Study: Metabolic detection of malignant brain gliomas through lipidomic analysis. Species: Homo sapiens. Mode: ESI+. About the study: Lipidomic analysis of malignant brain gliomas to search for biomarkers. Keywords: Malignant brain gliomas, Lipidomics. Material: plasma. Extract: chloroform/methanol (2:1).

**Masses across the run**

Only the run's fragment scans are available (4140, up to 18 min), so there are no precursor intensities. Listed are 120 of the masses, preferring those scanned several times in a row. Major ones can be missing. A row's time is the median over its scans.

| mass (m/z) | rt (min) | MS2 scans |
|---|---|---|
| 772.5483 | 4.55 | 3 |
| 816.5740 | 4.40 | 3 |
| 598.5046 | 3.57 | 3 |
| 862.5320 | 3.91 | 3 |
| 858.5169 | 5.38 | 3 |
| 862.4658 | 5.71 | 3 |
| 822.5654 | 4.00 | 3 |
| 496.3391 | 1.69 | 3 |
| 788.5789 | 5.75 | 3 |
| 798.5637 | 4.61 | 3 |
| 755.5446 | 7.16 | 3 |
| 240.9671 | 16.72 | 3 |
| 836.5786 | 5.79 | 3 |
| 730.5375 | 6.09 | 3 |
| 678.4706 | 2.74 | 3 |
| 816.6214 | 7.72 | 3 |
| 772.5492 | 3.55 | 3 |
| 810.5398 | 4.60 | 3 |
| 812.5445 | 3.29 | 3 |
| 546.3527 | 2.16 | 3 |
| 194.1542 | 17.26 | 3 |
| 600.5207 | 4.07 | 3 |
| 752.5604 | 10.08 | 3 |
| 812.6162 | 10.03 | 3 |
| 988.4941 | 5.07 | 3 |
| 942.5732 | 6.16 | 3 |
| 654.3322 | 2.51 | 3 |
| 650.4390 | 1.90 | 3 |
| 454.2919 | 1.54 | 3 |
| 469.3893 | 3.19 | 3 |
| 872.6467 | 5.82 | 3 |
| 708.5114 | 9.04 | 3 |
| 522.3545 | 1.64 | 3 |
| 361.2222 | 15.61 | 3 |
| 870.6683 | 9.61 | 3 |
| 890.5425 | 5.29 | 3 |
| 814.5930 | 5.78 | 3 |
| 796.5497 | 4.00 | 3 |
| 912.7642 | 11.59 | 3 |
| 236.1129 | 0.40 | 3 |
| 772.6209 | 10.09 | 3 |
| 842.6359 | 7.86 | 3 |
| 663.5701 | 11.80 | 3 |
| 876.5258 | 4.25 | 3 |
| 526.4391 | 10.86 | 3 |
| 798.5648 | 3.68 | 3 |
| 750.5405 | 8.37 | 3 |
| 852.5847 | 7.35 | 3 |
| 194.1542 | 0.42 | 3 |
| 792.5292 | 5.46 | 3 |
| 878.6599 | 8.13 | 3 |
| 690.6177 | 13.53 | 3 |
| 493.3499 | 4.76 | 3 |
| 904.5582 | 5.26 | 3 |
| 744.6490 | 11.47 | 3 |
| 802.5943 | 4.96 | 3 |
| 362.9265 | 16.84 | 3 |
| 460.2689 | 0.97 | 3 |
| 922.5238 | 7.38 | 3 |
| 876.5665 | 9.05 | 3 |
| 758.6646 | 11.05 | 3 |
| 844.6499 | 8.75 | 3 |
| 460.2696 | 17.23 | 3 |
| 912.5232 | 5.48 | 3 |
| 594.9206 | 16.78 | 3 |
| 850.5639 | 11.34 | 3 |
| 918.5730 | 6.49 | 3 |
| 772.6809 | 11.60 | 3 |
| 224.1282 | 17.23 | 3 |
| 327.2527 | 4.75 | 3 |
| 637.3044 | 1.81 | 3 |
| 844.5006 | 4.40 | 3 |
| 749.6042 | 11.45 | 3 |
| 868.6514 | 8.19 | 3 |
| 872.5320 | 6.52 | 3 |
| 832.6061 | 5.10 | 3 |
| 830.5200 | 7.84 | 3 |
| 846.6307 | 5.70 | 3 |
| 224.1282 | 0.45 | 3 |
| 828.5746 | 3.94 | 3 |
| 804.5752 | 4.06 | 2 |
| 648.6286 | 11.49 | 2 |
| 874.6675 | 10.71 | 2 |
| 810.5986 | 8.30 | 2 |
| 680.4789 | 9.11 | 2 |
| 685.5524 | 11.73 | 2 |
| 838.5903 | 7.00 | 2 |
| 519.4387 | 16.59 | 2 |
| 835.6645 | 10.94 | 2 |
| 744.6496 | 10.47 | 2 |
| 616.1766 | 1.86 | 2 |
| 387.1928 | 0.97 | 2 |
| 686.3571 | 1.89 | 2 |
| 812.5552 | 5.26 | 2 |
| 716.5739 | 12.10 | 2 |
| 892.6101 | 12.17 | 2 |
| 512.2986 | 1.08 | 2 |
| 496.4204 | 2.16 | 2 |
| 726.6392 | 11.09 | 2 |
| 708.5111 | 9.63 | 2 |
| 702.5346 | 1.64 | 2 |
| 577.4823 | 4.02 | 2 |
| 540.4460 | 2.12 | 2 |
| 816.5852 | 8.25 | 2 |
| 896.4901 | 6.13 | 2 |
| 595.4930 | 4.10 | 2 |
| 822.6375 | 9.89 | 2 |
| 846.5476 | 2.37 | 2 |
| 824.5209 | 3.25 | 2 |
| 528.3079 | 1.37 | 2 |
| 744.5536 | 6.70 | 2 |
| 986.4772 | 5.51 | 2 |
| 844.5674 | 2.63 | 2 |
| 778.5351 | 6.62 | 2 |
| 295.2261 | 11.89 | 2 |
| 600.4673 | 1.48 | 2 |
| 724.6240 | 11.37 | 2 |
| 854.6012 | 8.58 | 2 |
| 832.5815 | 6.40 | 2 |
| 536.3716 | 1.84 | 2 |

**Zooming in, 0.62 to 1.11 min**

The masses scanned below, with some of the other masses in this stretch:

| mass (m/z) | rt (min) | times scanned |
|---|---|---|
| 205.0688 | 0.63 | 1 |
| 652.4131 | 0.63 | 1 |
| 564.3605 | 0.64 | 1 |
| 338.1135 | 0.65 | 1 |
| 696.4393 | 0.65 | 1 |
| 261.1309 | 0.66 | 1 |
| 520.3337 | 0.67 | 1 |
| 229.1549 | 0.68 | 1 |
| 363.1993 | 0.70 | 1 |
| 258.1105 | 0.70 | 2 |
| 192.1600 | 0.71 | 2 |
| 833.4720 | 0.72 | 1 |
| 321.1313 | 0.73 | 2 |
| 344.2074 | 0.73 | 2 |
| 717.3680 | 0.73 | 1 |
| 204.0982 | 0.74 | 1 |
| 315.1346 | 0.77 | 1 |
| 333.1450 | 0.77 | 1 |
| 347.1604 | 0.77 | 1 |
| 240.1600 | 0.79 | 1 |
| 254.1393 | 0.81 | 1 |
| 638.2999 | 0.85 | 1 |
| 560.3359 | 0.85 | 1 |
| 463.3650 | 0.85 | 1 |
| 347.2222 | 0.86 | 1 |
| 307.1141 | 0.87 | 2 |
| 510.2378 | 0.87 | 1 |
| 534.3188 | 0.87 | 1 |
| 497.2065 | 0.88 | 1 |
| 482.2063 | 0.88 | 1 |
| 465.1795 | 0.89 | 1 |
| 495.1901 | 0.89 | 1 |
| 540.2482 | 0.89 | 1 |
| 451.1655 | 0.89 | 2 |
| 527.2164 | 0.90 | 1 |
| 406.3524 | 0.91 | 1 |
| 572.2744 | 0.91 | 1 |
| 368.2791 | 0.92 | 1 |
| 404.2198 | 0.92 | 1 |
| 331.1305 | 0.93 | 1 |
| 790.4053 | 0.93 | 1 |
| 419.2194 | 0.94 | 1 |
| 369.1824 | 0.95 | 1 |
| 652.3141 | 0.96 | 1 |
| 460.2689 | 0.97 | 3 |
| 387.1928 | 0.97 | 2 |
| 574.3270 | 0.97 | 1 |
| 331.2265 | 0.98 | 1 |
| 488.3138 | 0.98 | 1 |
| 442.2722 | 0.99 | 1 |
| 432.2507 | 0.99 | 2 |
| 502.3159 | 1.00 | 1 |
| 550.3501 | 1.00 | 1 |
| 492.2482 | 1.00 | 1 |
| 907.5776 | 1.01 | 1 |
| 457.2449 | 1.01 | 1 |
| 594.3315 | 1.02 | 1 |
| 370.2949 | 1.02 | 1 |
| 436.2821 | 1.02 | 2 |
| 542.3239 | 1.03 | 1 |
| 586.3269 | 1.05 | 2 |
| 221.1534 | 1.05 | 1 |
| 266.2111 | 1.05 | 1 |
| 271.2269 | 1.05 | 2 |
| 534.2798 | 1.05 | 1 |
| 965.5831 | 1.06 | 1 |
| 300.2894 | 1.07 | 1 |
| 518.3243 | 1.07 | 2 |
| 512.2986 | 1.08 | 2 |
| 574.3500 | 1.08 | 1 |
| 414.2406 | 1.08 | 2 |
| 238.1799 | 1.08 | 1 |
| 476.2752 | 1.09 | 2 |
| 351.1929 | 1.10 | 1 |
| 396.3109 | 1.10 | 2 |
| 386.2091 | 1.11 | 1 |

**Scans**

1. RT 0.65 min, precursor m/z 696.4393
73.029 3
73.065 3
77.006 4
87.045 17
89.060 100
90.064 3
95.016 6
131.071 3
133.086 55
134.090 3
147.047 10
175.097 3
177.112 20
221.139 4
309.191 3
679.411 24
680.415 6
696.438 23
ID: Likely HO-PEG15-OH, OCCOCCOCCOCCOCCOCCOCCOCCOCCOCCOCCOCCOCCOCCOCCO (C30H62O16, [M+NH4]+). Likely class: Organooxygen compounds.
Fragment ions:
  696.438 C30H66NO16+ precursor
  679.411 C30H63O16+ (NH3 lost)
  177.112 C8H17O4+ from *CCOCCOCCOCCO
  133.086 C6H13O3+ from *CCOCCOCCO
  89.060 C4H9O2+ from *CCOCCO
  87.045 C4H7O2+
Ranked candidates for C30H62O16 [M+NH4]+:
  HO-PEG15-OH, OCCOCCOCCOCCOCCOCCOCCOCCOCCOCCOCCOCCOCCOCCOCCO (0.86)
  not listed (0.14)

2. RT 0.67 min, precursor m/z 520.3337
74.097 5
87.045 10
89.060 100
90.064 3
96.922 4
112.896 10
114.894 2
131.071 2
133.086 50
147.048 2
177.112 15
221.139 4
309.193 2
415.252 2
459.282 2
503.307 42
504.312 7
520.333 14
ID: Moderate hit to undecaethylene glycol, OCCOCCOCCOCCOCCOCCOCCOCCOCCOCCOCCO; C22H46O12 as [M+NH4]+. The formula is firmer than the structure. Belongs to Organooxygen compounds.
Fragment ions:
  520.333 C22H50NO12+ precursor
  503.307 C22H47O12+ (NH3 lost)
  221.139 C10H21O5+
  177.112 C8H17O4+
  133.086 C6H13O3+
  131.071 C6H11O3+
  89.060 C4H9O2+
  87.045 C4H7O2+

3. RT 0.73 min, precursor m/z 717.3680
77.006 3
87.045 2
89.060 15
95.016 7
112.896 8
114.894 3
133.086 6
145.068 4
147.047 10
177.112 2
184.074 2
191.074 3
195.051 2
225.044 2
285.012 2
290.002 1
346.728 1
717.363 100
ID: Comes out with scan 1, and the two masses fit one molecule, C30H62O16, as [M+NH4]+ there and [M+K]+ here. From this scan alone: By mass alone: 89.060 C4H9O2+, 87.045 C4H7O2+. Often a marker: 89.060 (polyethylene glycol unit); isomers are possible. No confident formula. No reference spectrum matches.

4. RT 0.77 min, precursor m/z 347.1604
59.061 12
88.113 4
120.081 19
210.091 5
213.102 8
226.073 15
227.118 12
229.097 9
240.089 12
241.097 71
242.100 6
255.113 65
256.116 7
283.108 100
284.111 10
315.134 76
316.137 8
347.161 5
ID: C18H23N2O5+; most likely C18H22N2O5 as [M+H]+. No structure assigned.
Fragment ions:
  347.161 C18H23N2O5+ precursor
  315.134 C17H19N2O4+ (CH4O lost)
  283.108 C16H15N2O3+
  255.113 C15H15N2O2+ (C3H8O3 lost)
  241.097 C14H13N2O2+
  240.089 C11H14NO5+
  229.097 C13H13N2O2+
  227.118 C14H15N2O+
  226.073 C10H12NO5+
  213.102 C13H13N2O+
  210.091 C14H12NO+
  120.081 C8H10N+
  88.113 C5H14N+
  59.061 C2H7N2+

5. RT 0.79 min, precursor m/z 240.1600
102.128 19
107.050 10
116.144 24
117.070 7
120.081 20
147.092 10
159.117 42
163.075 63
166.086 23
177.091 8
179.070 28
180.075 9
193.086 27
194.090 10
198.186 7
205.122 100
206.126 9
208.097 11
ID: Best ion formula, uncertain: C13H22NO3+.
Fragment ions:
  205.122 C13H17O2+ (H2O + NH3 lost)
  177.091 C11H13O2+
  166.086 C9H12NO2+ (C4H10O lost)
  163.075 C10H11O2+
  159.117 C12H15+
  120.081 C8H10N+
  117.070 C9H9+
  116.144 C7H18N+
  107.050 C7H7O+
  102.128 C6H16N+

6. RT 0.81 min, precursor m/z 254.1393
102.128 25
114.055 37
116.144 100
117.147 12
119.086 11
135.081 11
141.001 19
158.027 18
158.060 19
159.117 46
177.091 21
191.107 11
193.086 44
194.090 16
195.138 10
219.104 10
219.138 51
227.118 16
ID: Losses from the precursor: H2O + NH3 to 219.104. By mass alone: 119.086 C9H11+, 116.144 C7H18N+, 114.055 C5H8NO2+, 102.128 C6H16N+. No confident formula. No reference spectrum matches.

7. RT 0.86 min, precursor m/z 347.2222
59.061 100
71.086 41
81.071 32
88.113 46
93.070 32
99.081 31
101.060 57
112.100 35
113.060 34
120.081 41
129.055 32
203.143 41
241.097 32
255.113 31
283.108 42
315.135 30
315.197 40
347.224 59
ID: Losses from the precursor: CH4O to 315.197. By mass alone: 120.081 C8H10N+, 93.070 C7H9+, 88.113 C5H14N+, 81.071 C6H9+, 71.086 C5H11+, 59.061 C2H7N2+. Often a marker: 120.081 (phenylalanine immonium); isomers are possible. No confident formula. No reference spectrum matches.

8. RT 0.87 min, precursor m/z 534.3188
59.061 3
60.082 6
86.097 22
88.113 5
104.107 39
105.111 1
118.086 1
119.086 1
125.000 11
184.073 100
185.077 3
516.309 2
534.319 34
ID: Likely the lipid PC 18:2 (C26H48NO8P, [M+H]+).
Fragment ions:
  534.319 C26H49NO8P+ precursor
  125.000 C2H6O4P+
  104.107 C5H14NO+
  88.113 C5H14N+
  86.097 C5H12N+
  60.082 C3H10N+

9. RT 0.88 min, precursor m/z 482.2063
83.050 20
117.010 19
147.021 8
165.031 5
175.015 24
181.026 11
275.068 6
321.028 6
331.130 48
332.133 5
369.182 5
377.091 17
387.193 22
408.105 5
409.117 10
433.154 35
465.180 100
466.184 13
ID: Best ion formula, uncertain: C20H38NO8P2+.
Fragment ions:
  465.180 C20H35O8P2+ (NH3 lost)
  433.154 C19H31O7P2+
  369.182 C19H30O5P+
  181.026 C5H10O5P+
  175.015 C6H8O4P+
  165.031 C5H10O4P+
  147.021 C5H8O3P+
  83.050 C5H7O+

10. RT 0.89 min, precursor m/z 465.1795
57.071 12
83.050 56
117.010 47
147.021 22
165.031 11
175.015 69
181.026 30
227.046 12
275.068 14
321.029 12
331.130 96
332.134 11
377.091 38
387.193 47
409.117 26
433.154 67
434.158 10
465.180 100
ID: Best ion formula, uncertain: C20H35O8P2+. Another ion of the same compound would help confirm this.
Fragment ions:
  465.180 C20H35O8P2+ precursor
  433.154 C19H31O7P2+ (CH4O lost)
  409.117 C16H27O8P2+ (C4H8 lost)
  377.091 C15H23O7P2+ (C5H12O lost)
  321.029 C11H15O7P2+
  227.046 C10H12O4P+
  181.026 C5H10O5P+
  175.015 C6H8O4P+
  165.031 C5H10O4P+
  147.021 C5H8O3P+
  83.050 C5H7O+
  57.071 C4H9+

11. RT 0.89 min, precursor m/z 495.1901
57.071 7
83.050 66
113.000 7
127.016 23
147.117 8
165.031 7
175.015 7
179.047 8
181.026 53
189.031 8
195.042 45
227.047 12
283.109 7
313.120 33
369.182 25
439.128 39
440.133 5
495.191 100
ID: Losses from the precursor: C4H8 to 439.128. By mass alone: 147.117 C11H15+, 83.050 C5H7O+, 57.071 C4H9+. Candidate ion formulas, none certain: C21H37O9P2+, score 0.29. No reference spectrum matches.

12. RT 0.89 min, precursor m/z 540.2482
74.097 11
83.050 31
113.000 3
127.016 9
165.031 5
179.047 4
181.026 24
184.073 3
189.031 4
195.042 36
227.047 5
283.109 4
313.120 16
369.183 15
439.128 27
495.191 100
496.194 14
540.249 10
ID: Losses from the precursor: C2H7N to 495.191. By mass alone: 83.050 C5H7O+, 74.097 C4H12N+. No confident formula. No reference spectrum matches.

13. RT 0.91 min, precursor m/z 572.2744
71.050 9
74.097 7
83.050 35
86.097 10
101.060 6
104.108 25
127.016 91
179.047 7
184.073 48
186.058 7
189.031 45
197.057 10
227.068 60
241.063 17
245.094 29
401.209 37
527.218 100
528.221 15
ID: Elutes with scan 8, and the two masses fit one molecule, C26H48NO8P, as [M+H]+ there and [M+K]+ here. Likely the lipid PC 18:2 (C26H48NO8P, [M+K]+). Another ion of the same compound would help confirm this.
Fragment ions:
  527.218 C24H41KO8P+ (C2H7N lost)
  104.108 C5H14NO+
  101.060 C5H9O2+
  86.097 C5H12N+
  83.050 C5H7O+
  74.097 C4H12N+
  71.050 C4H7O+

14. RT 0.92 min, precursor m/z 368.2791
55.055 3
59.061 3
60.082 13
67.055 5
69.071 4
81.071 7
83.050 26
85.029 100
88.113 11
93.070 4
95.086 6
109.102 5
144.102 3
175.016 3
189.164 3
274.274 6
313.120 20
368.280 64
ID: Composition C21H38NO4+; not identified further. Likely class: Fatty Acyls.
Fragment ions:
  368.280 C21H38NO4+ precursor
  109.102 C8H13+
  95.086 C7H11+
  88.113 C5H14N+
  85.029 C4H5O2+
  83.050 C5H7O+
  81.071 C6H9+
  69.071 C5H9+
  67.055 C5H7+
  60.082 C3H10N+

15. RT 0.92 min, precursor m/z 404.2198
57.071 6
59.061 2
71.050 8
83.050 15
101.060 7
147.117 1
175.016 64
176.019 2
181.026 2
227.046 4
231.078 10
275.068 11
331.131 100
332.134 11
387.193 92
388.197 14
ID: Likely metal adduct ion.

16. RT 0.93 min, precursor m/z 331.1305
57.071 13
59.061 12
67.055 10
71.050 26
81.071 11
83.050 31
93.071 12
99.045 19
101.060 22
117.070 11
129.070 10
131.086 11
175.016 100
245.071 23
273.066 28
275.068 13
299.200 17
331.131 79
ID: Best ion formula, uncertain: C12H24N2NaO5S+. This spectrum alone may not be enough to confirm it.
Fragment ions:
  331.131 C12H24N2NaO5S+ precursor
  275.068 C8H16N2NaO5S+ (C4H8 lost)
  131.086 C10H11+
  129.070 C10H9+
  117.070 C9H9+
  101.060 C5H9O2+
  99.045 C5H7O2+
  93.071 C7H9+
  83.050 C5H7O+
  81.071 C6H9+
  71.050 C4H7O+
  67.055 C5H7+
  59.061 C2H7N2+
  57.071 C4H9+

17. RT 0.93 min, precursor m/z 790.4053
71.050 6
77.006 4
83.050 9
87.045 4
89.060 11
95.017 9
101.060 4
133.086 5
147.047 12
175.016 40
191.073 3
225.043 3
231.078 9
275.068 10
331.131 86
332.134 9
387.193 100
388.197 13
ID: By mass alone: 89.060 C4H9O2+, 83.050 C5H7O+, 71.050 C4H7O+. No confident formula. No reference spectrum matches.

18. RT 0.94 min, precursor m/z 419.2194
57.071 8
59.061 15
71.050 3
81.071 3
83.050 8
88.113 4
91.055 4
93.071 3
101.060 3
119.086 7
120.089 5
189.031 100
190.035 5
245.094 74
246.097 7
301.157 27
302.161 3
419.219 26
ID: By mass alone: 119.086 C9H11+, 83.050 C5H7O+, 59.061 C2H7N2+, 57.071 C4H9+. No confident formula. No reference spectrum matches.

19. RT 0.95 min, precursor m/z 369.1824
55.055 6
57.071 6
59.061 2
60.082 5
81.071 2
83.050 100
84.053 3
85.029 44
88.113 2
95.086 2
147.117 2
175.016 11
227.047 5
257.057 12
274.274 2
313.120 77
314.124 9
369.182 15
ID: Losses from the precursor: C4H8 to 313.120. By mass alone: 85.029 C4H5O2+, 83.050 C5H7O+, 57.071 C4H9+, 55.055 C4H7+. Often a marker: 85.029 (the acylcarnitine marker); isomers are possible. Candidate ion formulas, none certain: C19H30O5P+, score 0.49; C21H25N2O4+, score 0.09. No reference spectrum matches.

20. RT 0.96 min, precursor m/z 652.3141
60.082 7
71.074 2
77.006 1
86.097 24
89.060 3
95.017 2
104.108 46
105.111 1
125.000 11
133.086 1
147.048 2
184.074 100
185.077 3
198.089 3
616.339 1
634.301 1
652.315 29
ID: By mass alone: 104.108 C5H14NO+, 86.097 C5H12N+, 60.082 C3H10N+. Often a marker: 104.108 (choline); isomers are possible. No confident formula. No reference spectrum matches.

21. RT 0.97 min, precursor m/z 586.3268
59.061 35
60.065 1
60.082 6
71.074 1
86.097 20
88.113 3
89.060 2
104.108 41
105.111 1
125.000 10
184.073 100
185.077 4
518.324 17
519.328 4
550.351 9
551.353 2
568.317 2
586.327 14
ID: By mass alone: 104.108 C5H14NO+, 86.097 C5H12N+, 60.082 C3H10N+, 59.061 C2H7N2+. Often a marker: 104.108 (choline); isomers are possible. No confident formula. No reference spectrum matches.

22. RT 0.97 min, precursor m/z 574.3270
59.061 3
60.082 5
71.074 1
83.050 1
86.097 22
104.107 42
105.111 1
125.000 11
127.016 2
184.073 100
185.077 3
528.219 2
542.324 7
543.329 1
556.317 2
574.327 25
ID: Composition C26H54ClNO8P+; not identified further. Likely class: Glycerophospholipids.
Fragment ions:
  574.327 C26H54ClNO8P+ precursor
  104.107 C5H14NO+
  86.097 C5H12N+
  60.082 C3H10N+
Ranked candidates for C26H54ClNO8P [M]+:
  CCCCCCCCC(O)C(Cl)CCCCCCCC(=O)OC(CO)CO[P+]([O-])(O)OCC[N+](C)(C)C (0.14)
  not listed (0.86)

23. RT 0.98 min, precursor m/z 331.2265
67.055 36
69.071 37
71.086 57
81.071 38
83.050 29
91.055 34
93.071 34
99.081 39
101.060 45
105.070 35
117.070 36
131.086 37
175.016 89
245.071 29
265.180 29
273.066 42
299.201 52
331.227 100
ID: Best ion formula, uncertain: C21H31O3+.
Fragment ions:
  331.227 C21H31O3+ precursor
  299.201 C20H27O2+ (CH4O lost)
  265.180 C16H25O3+ (C5H6 lost)
  131.086 C10H11+
  117.070 C9H9+
  105.070 C8H9+
  101.060 C5H9O2+
  99.081 C6H11O+
  93.071 C7H9+
  91.055 C7H7+
  83.050 C5H7O+
  81.071 C6H9+
  71.086 C5H11+
  69.071 C5H9+
  67.055 C5H7+

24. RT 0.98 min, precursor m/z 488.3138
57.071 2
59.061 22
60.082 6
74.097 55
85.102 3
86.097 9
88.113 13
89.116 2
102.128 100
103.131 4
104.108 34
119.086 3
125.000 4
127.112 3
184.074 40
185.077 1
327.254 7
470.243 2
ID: By mass alone: 104.108 C5H14NO+, 102.128 C6H16N+, 88.113 C5H14N+, 86.097 C5H12N+, 74.097 C4H12N+, 60.082 C3H10N+, 59.061 C2H7N2+. Often a marker: 104.108 (choline); isomers are possible. No confident formula. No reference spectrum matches.

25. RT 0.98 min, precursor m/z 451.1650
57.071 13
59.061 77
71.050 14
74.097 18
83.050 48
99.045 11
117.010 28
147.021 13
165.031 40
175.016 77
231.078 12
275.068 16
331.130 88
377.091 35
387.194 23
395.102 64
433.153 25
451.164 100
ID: By mass alone: 83.050 C5H7O+, 74.097 C4H12N+, 71.050 C4H7O+, 59.061 C2H7N2+, 57.071 C4H9+. No confident formula. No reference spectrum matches.

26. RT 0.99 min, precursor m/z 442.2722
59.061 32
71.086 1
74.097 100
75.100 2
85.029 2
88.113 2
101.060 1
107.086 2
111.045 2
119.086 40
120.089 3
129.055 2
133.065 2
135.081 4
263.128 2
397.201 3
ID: By mass alone: 119.086 C9H11+, 74.097 C4H12N+, 59.061 C2H7N2+. Candidate ion formulas, none certain: C22H40N3O4S+, score 0.12. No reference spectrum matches.

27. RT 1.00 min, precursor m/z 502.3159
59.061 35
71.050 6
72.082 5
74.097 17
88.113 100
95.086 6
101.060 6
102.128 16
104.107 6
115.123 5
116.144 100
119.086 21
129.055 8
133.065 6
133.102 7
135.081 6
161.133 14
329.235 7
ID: Best ion formula, uncertain: C29H44NO6+. A better scan would help confirm this.
Fragment ions:
  329.235 C18H33O5+
  161.133 C12H17+
  135.081 C9H11O+
  133.102 C10H13+
  133.065 C9H9O+
  129.055 C6H9O3+
  119.086 C9H11+
  101.060 C5H9O2+
  95.086 C7H11+
  71.050 C4H7O+

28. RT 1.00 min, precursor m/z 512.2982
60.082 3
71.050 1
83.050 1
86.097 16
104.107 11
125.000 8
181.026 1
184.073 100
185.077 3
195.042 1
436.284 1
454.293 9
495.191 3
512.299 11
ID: Tentatively the lipid LPC 15:1;O2 or its isomer PC O-15:1;O2 (C23H46NO9P, [M+H]+).
Fragment ions:
  512.299 C23H47NO9P+ precursor
  454.293 C21H45NO7P+ (C2H2O2 lost)
  125.000 C2H6O4P+
  104.107 C5H14NO+
  86.097 C5H12N+

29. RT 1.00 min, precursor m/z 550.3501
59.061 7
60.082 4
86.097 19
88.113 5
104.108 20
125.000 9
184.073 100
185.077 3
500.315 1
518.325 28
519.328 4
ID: Best ion formula, uncertain: C27H53NO8P+.
Fragment ions:
  518.325 C26H49NO7P+ (CH4O lost)
  125.000 C2H6O4P+
  104.108 C5H14NO+
  88.113 C5H14N+
  86.097 C5H12N+
  60.082 C3H10N+
Ranked candidates for C27H53NO8P [M+H]+:
  CCCCCCCCC=CCCCCCCCC(=O)OCC(COP(=O)(O)OCC[N+](C)(C)C)OC=O (0.05)
  not listed (0.95)

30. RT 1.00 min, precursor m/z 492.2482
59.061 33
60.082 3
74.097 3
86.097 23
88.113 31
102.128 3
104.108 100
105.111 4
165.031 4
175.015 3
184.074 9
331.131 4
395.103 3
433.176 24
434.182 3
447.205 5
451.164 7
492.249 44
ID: Likely the lipid LPC 13:0 (C21H44NO7P, [M+K]+).
Fragment ions:
  492.249 C21H44KNO7P+ precursor
  433.176 C18H35KO7P+ (C3H9N lost)
  104.108 C5H14NO+
  88.113 C5H14N+
  86.097 C5H12N+

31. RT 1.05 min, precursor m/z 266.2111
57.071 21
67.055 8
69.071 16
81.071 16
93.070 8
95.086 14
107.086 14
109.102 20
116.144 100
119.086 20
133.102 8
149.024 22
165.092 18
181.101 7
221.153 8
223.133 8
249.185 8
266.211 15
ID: Composition C16H28NO2+; not identified further.
Fragment ions:
  266.211 C16H28NO2+ precursor
  249.185 C16H25O2+ (NH3 lost)
  221.153 C14H21O2+ (C2H7N lost)
  165.092 C10H13O2+
  133.102 C10H13+
  119.086 C9H11+
  109.102 C8H13+
  107.086 C8H11+
  95.086 C7H11+
  93.070 C7H9+
  81.071 C6H9+
  69.071 C5H9+
  67.055 C5H7+
  57.071 C4H9+

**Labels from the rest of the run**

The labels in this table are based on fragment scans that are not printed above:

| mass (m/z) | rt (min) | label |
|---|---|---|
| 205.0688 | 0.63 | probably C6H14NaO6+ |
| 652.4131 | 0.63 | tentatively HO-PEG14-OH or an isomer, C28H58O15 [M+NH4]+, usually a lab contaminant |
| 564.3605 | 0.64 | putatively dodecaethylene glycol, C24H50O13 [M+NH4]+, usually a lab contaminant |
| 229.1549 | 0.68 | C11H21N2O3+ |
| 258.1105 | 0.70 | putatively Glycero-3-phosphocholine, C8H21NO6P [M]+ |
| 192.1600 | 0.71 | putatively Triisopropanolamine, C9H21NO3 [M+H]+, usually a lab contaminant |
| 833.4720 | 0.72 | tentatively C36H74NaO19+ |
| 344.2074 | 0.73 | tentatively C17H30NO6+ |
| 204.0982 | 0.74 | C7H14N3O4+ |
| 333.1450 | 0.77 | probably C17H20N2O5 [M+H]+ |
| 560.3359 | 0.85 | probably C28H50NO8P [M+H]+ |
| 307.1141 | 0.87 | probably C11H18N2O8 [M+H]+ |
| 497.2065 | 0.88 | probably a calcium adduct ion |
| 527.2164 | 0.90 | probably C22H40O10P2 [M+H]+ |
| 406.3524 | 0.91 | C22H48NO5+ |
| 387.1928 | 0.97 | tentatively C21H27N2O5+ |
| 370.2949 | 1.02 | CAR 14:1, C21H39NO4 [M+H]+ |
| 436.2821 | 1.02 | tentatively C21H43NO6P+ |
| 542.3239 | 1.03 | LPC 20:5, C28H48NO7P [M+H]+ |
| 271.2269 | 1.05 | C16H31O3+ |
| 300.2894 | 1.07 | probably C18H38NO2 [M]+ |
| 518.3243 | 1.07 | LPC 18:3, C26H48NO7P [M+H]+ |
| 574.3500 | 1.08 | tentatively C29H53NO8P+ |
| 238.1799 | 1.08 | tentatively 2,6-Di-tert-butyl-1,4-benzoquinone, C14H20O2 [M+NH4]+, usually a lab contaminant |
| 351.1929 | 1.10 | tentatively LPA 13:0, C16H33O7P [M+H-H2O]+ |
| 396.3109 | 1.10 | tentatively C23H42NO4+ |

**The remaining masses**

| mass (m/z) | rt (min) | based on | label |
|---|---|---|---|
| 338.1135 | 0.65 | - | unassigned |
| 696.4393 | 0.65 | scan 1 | likely HO-PEG15-OH, C30H62O16 [M+NH4]+, usually a lab contaminant |
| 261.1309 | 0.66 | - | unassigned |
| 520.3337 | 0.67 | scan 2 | tentatively undecaethylene glycol or an isomer, C22H46O12 [M+NH4]+, usually a lab contaminant |
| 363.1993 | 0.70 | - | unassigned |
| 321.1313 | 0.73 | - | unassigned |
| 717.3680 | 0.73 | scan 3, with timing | probably [M+K]+ of the molecule that gives 696.4393 (likely HO-PEG15-OH), usually a lab contaminant |
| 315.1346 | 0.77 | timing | probably [M+H-H2O]+ of the molecule that gives 333.1450 (C17H20N2O5) |
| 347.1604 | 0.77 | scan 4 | probably C18H22N2O5 [M+H]+ |
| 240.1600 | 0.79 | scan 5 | tentatively C13H22NO3+ |
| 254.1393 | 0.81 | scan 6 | unassigned |
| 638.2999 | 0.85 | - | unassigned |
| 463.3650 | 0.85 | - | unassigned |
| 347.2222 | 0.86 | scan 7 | unassigned |
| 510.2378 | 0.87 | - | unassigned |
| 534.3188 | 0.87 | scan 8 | likely PC 18:2, C26H48NO8P [M+H]+ |
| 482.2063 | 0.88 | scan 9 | tentatively C20H38NO8P2+ |
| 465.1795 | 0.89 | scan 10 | tentatively C20H35O8P2+ |
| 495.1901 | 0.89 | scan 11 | unassigned |
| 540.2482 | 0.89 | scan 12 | unassigned |
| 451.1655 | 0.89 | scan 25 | unassigned |
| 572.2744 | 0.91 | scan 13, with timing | probably [M+K]+ of the molecule that gives 534.3188 (likely PC 18:2) |
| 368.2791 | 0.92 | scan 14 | C21H38NO4+ |
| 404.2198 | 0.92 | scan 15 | probably a metal adduct ion |
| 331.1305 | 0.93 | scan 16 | tentatively C12H24N2NaO5S+ |
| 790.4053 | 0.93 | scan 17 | unassigned |
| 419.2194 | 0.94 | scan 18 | unassigned |
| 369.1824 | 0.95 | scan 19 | unassigned |
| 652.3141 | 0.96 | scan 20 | unassigned |
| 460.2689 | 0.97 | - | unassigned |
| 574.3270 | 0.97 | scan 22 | C26H54ClNO8P+ |
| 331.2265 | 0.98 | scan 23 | tentatively C21H31O3+ |
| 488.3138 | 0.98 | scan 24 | unassigned |
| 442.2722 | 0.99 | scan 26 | unassigned |
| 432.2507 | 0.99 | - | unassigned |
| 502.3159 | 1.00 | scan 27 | tentatively C29H44NO6+ |
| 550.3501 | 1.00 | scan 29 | tentatively C27H53NO8P+ |
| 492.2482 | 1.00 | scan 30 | likely LPC 13:0, C21H44NO7P [M+K]+, often an added standard |
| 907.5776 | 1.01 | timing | probably [2M+H]+ of the molecule that gives 492.2482 (likely LPC 13:0), often an added standard |
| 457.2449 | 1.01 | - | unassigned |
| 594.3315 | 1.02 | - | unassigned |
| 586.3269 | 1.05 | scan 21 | unassigned |
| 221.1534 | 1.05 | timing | probably [M+H]+ of the molecule that gives 238.1799 (tentatively 2,6-Di-tert-butyl-1,4-benzoquinone), usually a lab contaminant |
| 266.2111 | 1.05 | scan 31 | C16H28NO2+ |
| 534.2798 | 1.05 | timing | probably [M+Na]+ of the molecule that gives 512.2986 (tentatively LPC 15:1;O2 or its isomer PC O-15:1;O2) |
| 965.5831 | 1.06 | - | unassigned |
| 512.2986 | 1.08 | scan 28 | tentatively LPC 15:1;O2 or its isomer PC O-15:1;O2, C23H46NO9P [M+H]+ |
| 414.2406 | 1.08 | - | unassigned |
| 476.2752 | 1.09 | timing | probably [M+Na]+ of the molecule that gives 492.2482 (likely LPC 13:0), often an added standard |
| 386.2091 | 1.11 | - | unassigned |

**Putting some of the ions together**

- At 0.65 min, 2 masses probably come from one molecule, likely HO-PEG15-OH (C30H62O16), usually a lab contaminant: 696.4393 [M+NH4]+ and 717.3680 [M+K]+.
- At 0.77 min, 2 masses probably come from one molecule, C17H20N2O5: 333.1450 [M+H]+ and 315.1346 [M+H-H2O]+.
- At 0.87 min, 2 masses probably come from one molecule, likely PC 18:2 (C26H48NO8P): 534.3188 [M+H]+ and 572.2744 [M+K]+.
- At 1.00 min, 3 masses probably come from one molecule, likely LPC 13:0 (C21H44NO7P), often an added standard: 492.2482 [M+K]+, 476.2752 [M+Na]+ and 907.5776 [2M+H]+.
- At 1.08 min, 2 masses probably come from one molecule, tentatively LPC 15:1;O2 or its isomer PC O-15:1;O2 (C23H46NO9P): 512.2986 [M+H]+ and 534.2798 [M+Na]+.
- At 1.08 min, 2 masses probably come from one molecule, tentatively 2,6-Di-tert-butyl-1,4-benzoquinone (C14H20O2), usually a lab contaminant: 238.1799 [M+NH4]+ and 221.1534 [M+H]+.